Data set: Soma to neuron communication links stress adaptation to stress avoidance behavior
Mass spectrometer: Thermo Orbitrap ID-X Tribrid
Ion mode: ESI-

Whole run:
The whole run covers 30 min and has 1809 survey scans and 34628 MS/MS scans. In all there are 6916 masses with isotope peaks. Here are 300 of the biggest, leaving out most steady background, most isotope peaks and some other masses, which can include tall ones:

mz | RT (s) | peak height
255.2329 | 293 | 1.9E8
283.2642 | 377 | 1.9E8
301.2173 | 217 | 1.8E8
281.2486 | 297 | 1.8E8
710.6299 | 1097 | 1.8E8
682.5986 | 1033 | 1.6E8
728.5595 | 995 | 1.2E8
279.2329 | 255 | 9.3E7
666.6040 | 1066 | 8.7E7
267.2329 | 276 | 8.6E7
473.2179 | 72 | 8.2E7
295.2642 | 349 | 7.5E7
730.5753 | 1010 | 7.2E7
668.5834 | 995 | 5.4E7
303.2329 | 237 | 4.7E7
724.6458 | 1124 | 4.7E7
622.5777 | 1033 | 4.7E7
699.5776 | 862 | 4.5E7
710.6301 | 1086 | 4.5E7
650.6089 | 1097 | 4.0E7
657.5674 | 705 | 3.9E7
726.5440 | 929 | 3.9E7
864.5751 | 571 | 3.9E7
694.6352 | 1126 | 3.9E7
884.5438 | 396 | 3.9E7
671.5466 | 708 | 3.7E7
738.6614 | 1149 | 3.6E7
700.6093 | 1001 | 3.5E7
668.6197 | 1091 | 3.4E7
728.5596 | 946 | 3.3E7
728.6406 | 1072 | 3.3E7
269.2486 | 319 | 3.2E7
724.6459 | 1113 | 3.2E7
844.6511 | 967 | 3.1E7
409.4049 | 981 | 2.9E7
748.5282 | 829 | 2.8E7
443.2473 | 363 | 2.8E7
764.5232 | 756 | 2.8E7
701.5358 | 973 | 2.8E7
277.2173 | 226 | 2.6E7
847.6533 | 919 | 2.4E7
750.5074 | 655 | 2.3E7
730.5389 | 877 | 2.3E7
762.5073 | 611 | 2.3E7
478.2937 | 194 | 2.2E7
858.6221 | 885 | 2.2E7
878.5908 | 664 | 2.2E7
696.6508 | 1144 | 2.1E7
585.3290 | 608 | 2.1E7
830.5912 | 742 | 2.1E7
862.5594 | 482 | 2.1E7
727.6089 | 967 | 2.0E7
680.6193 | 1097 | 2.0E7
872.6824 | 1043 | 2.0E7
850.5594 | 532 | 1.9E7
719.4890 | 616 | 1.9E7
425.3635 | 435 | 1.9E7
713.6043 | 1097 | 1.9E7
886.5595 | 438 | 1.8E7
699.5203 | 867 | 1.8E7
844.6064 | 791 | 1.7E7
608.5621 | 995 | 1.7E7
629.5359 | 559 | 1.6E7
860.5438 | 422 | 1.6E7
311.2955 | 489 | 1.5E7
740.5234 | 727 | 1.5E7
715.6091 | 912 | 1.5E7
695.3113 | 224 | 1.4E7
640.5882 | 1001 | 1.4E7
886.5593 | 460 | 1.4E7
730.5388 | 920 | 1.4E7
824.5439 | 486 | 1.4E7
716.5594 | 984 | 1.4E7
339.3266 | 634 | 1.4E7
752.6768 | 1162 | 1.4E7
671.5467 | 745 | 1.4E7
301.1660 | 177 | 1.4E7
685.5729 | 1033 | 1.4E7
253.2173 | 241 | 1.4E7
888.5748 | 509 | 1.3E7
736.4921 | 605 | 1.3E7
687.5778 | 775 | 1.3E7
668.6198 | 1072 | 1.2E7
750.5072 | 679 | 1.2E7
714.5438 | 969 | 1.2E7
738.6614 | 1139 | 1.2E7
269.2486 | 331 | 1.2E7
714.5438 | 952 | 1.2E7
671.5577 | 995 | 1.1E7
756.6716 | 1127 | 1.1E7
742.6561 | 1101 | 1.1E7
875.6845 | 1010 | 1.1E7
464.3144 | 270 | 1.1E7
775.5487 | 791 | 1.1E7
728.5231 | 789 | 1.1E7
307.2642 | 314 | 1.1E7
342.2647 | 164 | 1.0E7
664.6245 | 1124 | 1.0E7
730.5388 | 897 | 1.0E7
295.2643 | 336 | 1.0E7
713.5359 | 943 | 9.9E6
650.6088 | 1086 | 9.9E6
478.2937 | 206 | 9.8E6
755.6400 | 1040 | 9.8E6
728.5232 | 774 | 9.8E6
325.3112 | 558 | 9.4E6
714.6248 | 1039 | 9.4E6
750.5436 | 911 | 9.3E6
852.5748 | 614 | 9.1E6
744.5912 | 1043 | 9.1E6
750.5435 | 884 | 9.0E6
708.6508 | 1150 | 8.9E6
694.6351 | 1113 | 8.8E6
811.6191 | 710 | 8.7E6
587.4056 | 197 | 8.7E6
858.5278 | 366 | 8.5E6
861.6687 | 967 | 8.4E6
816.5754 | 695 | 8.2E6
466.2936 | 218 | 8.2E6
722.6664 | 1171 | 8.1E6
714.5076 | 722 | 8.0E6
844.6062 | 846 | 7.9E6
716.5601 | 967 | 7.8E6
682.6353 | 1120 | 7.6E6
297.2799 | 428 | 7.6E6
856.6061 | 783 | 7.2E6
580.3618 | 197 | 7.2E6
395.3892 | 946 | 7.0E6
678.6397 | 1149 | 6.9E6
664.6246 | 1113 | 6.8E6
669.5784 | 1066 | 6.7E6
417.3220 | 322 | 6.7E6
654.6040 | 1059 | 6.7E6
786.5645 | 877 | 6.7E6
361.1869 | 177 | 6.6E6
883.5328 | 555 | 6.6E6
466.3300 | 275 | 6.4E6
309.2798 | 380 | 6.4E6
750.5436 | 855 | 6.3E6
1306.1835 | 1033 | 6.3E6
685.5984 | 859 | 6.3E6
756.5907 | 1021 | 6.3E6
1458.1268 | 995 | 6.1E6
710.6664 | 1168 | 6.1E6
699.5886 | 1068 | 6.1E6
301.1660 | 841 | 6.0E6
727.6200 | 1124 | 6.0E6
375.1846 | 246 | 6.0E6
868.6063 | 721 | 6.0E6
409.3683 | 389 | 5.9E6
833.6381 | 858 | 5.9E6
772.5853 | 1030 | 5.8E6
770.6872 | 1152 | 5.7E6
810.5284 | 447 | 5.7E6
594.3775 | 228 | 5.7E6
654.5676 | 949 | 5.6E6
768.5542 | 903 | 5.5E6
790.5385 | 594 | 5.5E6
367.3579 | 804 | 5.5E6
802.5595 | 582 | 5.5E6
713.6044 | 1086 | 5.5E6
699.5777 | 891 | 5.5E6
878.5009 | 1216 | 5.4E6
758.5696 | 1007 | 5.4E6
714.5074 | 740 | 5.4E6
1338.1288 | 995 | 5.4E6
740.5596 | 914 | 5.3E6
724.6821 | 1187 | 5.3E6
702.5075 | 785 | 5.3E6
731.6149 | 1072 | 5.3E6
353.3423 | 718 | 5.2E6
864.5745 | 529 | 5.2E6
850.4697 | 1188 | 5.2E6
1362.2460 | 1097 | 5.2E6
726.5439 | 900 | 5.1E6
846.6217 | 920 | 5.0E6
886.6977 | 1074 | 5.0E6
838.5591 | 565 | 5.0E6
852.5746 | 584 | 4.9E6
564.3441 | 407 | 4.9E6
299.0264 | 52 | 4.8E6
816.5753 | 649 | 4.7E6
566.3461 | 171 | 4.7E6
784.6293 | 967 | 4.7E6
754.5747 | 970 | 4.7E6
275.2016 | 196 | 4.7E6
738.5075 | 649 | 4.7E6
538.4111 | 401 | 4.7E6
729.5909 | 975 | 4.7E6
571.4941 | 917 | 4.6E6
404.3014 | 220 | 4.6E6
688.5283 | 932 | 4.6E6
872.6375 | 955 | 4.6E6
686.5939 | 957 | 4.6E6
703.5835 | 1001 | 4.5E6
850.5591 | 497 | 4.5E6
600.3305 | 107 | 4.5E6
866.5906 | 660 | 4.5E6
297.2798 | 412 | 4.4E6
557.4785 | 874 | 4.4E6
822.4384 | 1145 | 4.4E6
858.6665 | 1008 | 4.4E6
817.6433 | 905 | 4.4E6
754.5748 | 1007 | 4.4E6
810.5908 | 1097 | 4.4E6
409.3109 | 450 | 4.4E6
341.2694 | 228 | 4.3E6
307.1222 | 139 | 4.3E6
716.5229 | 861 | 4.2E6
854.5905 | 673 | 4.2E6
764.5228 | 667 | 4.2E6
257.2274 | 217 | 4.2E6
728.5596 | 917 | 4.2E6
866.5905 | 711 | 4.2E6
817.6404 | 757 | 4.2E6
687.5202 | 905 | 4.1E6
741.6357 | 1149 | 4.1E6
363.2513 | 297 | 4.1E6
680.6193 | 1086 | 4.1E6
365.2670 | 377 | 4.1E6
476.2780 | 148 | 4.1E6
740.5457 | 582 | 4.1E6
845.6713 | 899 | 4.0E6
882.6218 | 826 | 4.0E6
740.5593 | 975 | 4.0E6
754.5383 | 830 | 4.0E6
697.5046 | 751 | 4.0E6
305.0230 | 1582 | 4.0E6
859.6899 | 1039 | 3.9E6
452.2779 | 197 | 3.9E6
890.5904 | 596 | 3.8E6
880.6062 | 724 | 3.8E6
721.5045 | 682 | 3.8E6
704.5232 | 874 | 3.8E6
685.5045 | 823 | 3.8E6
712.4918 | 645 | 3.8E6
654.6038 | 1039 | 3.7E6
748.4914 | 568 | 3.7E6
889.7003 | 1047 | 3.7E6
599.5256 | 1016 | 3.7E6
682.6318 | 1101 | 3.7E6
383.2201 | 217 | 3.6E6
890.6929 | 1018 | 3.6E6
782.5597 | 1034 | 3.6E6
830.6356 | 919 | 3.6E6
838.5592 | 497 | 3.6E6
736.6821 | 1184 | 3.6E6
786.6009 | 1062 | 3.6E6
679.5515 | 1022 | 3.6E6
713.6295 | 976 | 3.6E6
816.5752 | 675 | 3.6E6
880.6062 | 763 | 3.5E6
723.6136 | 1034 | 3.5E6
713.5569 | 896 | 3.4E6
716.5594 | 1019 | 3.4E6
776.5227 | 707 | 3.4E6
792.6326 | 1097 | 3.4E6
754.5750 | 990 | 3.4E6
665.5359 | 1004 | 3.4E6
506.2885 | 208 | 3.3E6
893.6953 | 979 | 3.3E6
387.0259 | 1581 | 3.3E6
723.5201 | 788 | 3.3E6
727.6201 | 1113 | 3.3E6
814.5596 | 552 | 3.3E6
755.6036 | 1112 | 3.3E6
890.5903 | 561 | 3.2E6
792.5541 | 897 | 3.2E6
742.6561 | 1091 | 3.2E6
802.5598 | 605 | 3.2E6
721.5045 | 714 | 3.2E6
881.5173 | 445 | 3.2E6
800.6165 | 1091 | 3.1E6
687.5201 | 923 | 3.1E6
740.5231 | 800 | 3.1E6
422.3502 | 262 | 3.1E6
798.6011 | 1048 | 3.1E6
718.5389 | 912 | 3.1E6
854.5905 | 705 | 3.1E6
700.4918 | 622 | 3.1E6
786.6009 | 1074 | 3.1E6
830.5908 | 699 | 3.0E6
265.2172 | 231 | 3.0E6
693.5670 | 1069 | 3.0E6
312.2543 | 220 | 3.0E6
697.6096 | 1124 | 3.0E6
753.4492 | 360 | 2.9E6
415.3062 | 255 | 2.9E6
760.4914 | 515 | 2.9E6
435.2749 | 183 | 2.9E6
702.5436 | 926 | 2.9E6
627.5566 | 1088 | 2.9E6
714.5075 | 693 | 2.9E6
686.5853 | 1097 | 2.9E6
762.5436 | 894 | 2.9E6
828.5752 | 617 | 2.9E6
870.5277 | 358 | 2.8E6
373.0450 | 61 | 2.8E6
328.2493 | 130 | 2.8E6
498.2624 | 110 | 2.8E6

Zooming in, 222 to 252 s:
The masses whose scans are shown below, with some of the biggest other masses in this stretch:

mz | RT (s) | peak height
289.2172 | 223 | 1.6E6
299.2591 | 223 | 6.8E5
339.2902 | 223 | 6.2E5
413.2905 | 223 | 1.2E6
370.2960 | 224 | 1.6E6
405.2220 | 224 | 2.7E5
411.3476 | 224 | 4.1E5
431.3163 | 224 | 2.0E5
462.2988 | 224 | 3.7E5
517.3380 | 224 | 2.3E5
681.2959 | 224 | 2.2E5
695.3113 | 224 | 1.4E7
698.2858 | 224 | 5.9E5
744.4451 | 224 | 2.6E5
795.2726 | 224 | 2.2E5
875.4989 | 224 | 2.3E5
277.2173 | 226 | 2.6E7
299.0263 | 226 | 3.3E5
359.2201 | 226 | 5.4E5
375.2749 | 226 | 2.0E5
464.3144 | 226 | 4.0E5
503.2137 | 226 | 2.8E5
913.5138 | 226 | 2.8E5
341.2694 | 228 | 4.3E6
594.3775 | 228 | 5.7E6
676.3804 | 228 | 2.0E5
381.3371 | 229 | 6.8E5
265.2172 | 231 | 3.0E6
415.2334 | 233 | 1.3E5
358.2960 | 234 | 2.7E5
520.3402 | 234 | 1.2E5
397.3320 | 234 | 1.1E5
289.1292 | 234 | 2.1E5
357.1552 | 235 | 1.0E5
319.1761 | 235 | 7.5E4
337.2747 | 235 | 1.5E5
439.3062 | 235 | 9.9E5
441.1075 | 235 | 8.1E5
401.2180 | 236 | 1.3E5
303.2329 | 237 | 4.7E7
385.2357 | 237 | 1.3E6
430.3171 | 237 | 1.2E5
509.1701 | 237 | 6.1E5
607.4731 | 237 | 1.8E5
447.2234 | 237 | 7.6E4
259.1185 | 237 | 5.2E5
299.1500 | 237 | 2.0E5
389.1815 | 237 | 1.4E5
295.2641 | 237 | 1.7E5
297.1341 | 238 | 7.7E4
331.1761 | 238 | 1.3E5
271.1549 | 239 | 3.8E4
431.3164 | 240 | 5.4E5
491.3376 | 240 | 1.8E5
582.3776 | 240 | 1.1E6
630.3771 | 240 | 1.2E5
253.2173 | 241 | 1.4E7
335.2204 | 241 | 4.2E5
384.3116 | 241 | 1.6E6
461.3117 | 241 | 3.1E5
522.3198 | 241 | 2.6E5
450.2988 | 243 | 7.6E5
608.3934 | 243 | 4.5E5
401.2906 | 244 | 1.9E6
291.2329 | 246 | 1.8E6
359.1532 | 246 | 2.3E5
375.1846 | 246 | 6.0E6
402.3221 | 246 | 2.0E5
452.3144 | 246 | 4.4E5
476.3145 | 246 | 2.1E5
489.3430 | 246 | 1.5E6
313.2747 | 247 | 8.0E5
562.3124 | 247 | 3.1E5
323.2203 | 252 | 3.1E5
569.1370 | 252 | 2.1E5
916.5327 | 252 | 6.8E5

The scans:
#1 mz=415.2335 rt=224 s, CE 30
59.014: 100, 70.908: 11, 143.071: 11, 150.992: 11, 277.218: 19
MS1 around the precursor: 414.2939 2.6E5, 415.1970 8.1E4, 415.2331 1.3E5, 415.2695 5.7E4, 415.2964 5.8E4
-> Ion formula C21H35O8-; adduct and structure open.
Annotated peaks: 277.218 = C18H29O2- | 143.071 = C7H11O3- | 59.014 = C2H3O2-

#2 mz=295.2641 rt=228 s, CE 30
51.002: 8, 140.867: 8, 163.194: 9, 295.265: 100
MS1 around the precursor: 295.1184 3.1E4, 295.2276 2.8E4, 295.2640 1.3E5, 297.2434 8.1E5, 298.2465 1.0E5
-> Tentative composition C19H35O2-. This scan alone may not settle the call.

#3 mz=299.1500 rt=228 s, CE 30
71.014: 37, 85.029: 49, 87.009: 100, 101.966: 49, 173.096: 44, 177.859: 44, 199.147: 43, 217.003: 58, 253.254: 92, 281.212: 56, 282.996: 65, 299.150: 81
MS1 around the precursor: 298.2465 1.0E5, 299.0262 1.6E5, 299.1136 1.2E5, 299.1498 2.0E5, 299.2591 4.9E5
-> Tentative composition C15H23O6-. Another ion of the same compound would help confirm this. The spectrum may be mixed.

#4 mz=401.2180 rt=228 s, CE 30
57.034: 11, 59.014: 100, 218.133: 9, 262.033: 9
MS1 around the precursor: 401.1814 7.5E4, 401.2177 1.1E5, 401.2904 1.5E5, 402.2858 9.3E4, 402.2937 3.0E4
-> Tentative composition C20H33O8-. The spectrum may be mixed.
Annotated peaks: 59.014 = C2H3O2- | 57.034 = C3H5O-

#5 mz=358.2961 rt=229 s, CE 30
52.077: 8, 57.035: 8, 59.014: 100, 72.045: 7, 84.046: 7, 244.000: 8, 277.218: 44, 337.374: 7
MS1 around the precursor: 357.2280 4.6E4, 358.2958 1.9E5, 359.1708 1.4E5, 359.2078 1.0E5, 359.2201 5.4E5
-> Ion formula C20H40NO4-; adduct and structure open.
Annotated peaks: 277.218 = C18H29O2- | 84.046 = C4H6NO- | 72.045 = C3H6NO- | 59.014 = C2H3O2- | 57.035 = C3H5O-

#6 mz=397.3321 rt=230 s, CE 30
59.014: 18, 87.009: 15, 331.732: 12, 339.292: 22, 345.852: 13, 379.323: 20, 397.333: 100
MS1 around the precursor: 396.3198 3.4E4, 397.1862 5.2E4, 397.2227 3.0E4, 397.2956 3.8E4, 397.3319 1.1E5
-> C24H45O4-; most likely C24H46O4 as [M-H]-. No structure assigned. The spectrum may be mixed.
Annotated peaks: 397.333 = C24H45O4- (precursor) | 379.323 = C24H43O3- | 87.009 = C3H3O3- | 59.014 = C2H3O2-

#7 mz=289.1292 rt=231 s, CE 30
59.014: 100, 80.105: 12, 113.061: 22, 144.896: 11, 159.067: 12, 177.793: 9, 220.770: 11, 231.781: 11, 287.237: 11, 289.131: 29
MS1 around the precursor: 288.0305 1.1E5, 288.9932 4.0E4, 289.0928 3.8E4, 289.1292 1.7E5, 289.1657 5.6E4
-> Ion formula C13H21O7-; adduct and structure open. This scan alone may not settle the call. The spectrum may be mixed.
Annotated peaks: 289.131 = C13H21O7- (precursor) | 159.067 = C7H11O4- | 113.061 = C6H9O2- | 59.014 = C2H3O2-

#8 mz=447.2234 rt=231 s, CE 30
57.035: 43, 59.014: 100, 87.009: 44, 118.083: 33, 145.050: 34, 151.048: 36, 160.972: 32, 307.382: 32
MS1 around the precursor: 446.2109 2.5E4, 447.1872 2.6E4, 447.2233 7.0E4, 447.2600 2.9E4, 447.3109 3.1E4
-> Tentative composition C21H35O10-. The spectrum may be mixed.
Annotated peaks: 145.050 = C6H9O4- | 87.009 = C3H3O3- | 59.014 = C2H3O2- | 57.035 = C3H5O-

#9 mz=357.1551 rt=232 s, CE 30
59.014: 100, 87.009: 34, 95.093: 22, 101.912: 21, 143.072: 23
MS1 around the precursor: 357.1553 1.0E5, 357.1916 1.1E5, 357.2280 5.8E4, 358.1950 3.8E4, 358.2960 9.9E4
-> Tentative composition C17H25O8-. The spectrum may be mixed.
Annotated peaks: 143.072 = C7H11O3- | 87.009 = C3H3O3- | 59.014 = C2H3O2-

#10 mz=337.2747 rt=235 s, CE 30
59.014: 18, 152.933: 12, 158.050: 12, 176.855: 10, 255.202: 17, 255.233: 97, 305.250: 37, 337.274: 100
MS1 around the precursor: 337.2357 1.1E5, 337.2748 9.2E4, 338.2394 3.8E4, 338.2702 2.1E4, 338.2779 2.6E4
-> C21H37O3-; most likely C21H38O3 as [M-H]-. No structure assigned.
Annotated peaks: 337.274 = C21H37O3- (precursor) | 305.250 = C20H33O2- | 255.233 = C16H31O2- | 59.014 = C2H3O2-

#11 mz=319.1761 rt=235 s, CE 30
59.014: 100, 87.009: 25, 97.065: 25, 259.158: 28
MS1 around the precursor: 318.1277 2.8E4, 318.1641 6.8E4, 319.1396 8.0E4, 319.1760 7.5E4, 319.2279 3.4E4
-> Ion formula C15H27O7-; adduct and structure open.
Annotated peaks: 97.065 = C6H9O- | 87.009 = C3H3O3- | 59.014 = C2H3O2-

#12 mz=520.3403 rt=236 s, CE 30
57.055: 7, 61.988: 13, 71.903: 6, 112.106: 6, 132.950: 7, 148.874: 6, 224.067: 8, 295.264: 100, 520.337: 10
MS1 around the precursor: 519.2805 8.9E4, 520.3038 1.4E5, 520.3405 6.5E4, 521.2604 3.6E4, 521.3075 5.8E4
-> Ranked ion formulas (unconfirmed): C26H51NO7P- 0.67. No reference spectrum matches. The spectrum may be mixed.

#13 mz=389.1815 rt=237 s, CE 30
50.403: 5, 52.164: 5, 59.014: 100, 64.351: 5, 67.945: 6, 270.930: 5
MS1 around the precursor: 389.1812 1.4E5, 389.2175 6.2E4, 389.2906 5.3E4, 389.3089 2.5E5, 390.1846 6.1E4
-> Tentative composition C18H29O9-. The spectrum may be mixed.
Annotated peaks: 59.014 = C2H3O2-

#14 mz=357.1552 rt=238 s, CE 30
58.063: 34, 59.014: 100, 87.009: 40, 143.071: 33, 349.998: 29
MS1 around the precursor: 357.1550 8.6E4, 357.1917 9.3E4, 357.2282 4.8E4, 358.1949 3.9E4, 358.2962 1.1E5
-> Tentative composition C17H25O8-. The spectrum may be mixed.
Annotated peaks: 143.071 = C7H11O3- | 87.009 = C3H3O3- | 59.014 = C2H3O2-

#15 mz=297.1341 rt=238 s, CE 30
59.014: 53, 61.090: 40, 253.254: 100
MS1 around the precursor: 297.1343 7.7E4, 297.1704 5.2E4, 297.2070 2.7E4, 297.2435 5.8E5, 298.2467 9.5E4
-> Tentative composition C15H21O6-. This scan alone may not settle the call. The spectrum may be mixed.

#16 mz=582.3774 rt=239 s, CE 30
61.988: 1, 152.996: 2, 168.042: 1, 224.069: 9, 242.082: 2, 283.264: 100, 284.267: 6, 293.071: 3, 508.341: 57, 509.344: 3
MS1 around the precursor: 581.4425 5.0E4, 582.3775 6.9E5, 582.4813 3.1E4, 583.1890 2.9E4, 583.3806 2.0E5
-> C26H54NO7P, seen as [M+CH3COO]-: LPC 18:0. The spectrum gives chain length, not branching or attachment site. Belongs to lysophosphatidylcholine.
Annotated peaks: 508.341 = C25H51NO7P- | 283.264 = C18H35O2- | 242.082 = C14H12NO3- | 224.069 = C7H15NO5P- | 152.996 = C3H6O5P-

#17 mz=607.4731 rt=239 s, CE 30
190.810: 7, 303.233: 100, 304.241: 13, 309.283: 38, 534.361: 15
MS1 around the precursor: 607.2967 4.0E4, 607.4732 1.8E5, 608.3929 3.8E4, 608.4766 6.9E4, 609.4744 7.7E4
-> Tentative composition C40H63O4-.
Annotated peaks: 304.241 = C20H32O2-• | 303.233 = C20H31O2-

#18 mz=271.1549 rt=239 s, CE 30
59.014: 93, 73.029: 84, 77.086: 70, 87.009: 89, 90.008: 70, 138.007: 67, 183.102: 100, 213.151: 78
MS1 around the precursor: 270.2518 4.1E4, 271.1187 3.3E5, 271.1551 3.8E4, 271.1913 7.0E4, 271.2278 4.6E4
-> Tentative composition C14H23O5-. The spectrum may be mixed.
Annotated peaks: 183.102 = C10H15O3- | 87.009 = C3H3O3- | 73.029 = C3H5O2- | 59.014 = C2H3O2-

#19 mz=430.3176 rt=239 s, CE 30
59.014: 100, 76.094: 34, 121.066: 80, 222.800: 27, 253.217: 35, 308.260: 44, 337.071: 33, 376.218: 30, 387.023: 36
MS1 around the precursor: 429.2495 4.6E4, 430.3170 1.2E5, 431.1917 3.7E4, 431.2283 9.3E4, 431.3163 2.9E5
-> Tentative composition C23H44NO6-. Another ion of the same compound would help confirm this.
Annotated peaks: 308.260 = C19H34NO2- | 253.217 = C16H29O2- | 121.066 = C8H9O- | 59.014 = C2H3O2-

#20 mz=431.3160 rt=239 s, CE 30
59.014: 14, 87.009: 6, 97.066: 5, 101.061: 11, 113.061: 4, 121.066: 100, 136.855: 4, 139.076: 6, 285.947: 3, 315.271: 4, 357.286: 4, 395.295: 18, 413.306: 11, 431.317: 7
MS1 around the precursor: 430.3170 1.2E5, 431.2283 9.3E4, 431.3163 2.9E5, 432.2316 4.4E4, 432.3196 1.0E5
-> C27H43O4-; most likely C27H44O4 as [M-H]-. No structure assigned. Likely class: Steroids and steroid derivatives.
Chance of each structure for C27H44O4 [M-H]-: 0.10 CC(C)CC=CC(C)C1CCC2C3CC(O)C4(O)CC(O)CC(=O)C4(C)C3CCC12C | 0.07 C=C1C(=CC=C2CCCC3(C)C2CCC3C(C)CCC(O)C(C)C)CC(O)(O)CC1O | 0.05 C=C1C(=CC=C2CC(O)CC3(C)C2CCC3C(C)CCCC(C)(C)O)CC(O)CC1O | 0.78 something else
Annotated peaks: 431.317 = C27H43O4- (precursor) | 413.306 = C27H41O3- | 395.295 = C27H39O2- | 139.076 = C8H11O2- | 121.066 = C8H9O- | 101.061 = C5H9O2- | 97.066 = C6H9O- | 87.009 = C3H3O3- | 59.014 = C2H3O2-

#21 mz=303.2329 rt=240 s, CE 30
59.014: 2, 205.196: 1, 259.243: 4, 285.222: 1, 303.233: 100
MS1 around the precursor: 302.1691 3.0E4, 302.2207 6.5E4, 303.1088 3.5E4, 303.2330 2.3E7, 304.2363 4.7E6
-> C20H31O2-; most likely C20H32O2 as [M-H]-. No structure assigned. Likely class: Fatty Acyls.
Annotated peaks: 303.233 = C20H31O2- (precursor) | 285.222 = C20H29O- | 259.243 = C19H31- | 205.196 = C15H25- | 59.014 = C2H3O2-

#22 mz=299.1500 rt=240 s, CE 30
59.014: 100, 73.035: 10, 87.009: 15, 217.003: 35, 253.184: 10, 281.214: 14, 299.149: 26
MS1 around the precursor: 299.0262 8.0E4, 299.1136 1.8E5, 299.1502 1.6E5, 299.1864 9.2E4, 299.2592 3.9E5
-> Ion formula C15H23O6-; adduct and structure open. Another ion of the same compound would help confirm this.
Annotated peaks: 299.149 = C15H23O6- (precursor) | 87.009 = C3H3O3- | 59.014 = C2H3O2-

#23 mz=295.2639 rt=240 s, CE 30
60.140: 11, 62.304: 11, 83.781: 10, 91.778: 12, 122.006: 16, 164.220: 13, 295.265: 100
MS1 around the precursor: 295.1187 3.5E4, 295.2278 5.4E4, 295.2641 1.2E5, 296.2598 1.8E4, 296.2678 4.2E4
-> Tentative composition C19H35O2-. This scan alone may not settle the call.

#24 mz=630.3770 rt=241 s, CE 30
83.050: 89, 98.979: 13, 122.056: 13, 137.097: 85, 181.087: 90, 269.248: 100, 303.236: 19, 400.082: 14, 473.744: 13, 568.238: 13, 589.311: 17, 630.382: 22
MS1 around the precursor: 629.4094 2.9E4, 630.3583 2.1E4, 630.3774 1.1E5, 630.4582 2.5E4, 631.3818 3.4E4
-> No formula scored well. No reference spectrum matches.

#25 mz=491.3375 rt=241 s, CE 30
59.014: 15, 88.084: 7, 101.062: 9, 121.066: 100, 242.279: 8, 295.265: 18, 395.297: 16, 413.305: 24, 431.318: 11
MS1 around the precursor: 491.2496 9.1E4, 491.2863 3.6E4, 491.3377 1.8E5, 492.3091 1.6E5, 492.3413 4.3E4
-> Tentative composition C29H47O6-.
Annotated peaks: 431.318 = C27H43O4- | 413.305 = C27H41O3- | 395.297 = C27H39O2- | 121.066 = C8H9O- | 101.062 = C5H9O2- | 59.014 = C2H3O2-

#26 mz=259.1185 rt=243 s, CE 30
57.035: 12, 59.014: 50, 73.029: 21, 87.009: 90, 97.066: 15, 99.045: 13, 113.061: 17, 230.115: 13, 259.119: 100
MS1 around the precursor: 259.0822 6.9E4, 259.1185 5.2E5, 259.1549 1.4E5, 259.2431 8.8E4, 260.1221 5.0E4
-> Ion formula C12H19O6-; adduct and structure open.
Annotated peaks: 259.119 = C12H19O6- (precursor) | 113.061 = C6H9O2- | 99.045 = C5H7O2- | 97.066 = C6H9O- | 87.009 = C3H3O3- | 73.029 = C3H5O2- | 59.014 = C2H3O2- | 57.035 = C3H5O-

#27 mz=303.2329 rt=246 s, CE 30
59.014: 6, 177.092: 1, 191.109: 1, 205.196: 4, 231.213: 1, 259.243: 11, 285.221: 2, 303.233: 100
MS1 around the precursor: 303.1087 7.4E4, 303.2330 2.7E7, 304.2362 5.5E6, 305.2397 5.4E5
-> C20H31O2-; most likely C20H32O2 as [M-H]-. No structure assigned. Likely class: Fatty Acyls.
Annotated peaks: 303.233 = C20H31O2- (precursor) | 285.221 = C20H29O- | 259.243 = C19H31- | 231.213 = C17H27- | 205.196 = C15H25- | 191.109 = C12H15O2- | 177.092 = C11H13O2- | 59.014 = C2H3O2-

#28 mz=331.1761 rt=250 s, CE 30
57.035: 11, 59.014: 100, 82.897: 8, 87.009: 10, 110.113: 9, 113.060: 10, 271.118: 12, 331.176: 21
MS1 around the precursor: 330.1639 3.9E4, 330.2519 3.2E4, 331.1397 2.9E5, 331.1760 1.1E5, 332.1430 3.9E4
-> Ion formula C16H27O7-; adduct and structure open.
Annotated peaks: 331.176 = C16H27O7- (precursor) | 271.118 = C13H19O6- | 113.060 = C6H9O2- | 87.009 = C3H3O3- | 59.014 = C2H3O2- | 57.035 = C3H5O-

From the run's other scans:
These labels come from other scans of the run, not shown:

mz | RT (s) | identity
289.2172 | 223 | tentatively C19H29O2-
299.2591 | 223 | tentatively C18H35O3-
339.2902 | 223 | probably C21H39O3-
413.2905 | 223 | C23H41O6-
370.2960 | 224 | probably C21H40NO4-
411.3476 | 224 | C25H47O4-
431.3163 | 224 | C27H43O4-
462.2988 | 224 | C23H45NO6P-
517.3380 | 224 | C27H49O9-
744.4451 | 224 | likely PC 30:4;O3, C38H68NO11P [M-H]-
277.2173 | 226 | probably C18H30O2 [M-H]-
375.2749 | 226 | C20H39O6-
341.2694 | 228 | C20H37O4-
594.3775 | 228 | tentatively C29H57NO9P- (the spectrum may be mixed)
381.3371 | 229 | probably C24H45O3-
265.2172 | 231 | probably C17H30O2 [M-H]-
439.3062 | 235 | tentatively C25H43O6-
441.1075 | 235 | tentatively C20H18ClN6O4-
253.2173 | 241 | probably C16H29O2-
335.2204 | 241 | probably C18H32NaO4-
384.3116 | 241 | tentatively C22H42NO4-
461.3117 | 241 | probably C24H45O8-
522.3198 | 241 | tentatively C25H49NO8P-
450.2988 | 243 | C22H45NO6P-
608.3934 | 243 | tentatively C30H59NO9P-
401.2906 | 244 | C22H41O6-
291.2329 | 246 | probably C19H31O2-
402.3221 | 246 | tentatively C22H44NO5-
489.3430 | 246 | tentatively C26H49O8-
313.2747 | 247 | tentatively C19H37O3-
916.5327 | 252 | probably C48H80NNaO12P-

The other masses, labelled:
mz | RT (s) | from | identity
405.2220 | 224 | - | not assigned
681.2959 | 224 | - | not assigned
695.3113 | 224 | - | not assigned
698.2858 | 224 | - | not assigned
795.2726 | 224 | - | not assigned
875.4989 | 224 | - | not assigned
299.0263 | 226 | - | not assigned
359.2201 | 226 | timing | probably [M-H+CH3COONa]- of the molecule that gives 277.2173 (C18H30O2)
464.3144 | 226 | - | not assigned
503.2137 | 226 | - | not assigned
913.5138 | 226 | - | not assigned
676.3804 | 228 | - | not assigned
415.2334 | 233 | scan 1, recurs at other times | C21H35O8- (perhaps background, or a peak's tail)
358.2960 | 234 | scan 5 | C20H40NO4-
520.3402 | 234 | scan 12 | not assigned
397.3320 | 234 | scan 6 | probably C24H46O4 [M-H]- (the spectrum may be mixed)
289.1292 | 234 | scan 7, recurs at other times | probably C13H21O7- (the spectrum may be mixed) (perhaps background, or a peak's tail)
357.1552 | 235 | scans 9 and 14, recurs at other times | tentatively C17H25O8- (the spectrum may be mixed) (perhaps background, or a peak's tail)
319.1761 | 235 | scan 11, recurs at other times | C15H27O7- (perhaps background, or a peak's tail)
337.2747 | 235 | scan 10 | probably C21H38O3 [M-H]-
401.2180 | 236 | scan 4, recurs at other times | tentatively C20H33O8- (the spectrum may be mixed) (perhaps background, or a peak's tail)
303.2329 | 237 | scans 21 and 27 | probably C20H32O2 [M-H]-
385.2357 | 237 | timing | probably [M-H+CH3COONa]- of the molecule that gives 303.2329 (C20H32O2)
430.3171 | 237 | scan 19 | tentatively C23H44NO6-
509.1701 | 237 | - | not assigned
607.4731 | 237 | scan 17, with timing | probably [2M-H]- of the molecule that gives 303.2329 (C20H32O2)
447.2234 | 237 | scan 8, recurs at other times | tentatively C21H35O10- (the spectrum may be mixed) (perhaps background, or a peak's tail)
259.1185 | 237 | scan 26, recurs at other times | C12H19O6- (perhaps background, or a peak's tail)
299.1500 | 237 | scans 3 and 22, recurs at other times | tentatively C15H23O6- (the spectrum may be mixed) (perhaps background, or a peak's tail)
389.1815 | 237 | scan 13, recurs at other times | tentatively C18H29O9- (the spectrum may be mixed) (perhaps background, or a peak's tail)
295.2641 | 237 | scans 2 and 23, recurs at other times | tentatively C19H35O2- (perhaps background, or a peak's tail)
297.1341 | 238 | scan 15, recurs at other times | tentatively C15H21O6- (the spectrum may be mixed) (perhaps background, or a peak's tail)
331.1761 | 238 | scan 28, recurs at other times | C16H27O7- (perhaps background, or a peak's tail)
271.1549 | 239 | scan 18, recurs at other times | tentatively C14H23O5- (the spectrum may be mixed) (perhaps background, or a peak's tail)
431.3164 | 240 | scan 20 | probably C27H44O4 [M-H]-
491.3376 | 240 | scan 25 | tentatively C29H47O6-
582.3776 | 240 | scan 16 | putatively LPC 18:0, C26H54NO7P [M+CH3COO]-
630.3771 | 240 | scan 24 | not assigned
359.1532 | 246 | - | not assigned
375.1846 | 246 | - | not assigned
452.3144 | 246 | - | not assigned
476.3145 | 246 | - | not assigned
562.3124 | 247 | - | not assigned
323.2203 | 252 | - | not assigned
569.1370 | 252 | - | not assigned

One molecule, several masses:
- At 226 s, 2 masses probably come from one molecule, C18H30O2: 277.2173 [M-H]- and 359.2201 [M-H+CH3COONa]-.
- At 237 s, 3 masses probably come from one molecule, C20H32O2: 303.2329 [M-H]-, 385.2357 [M-H+CH3COONa]- and 607.4731 [2M-H]-.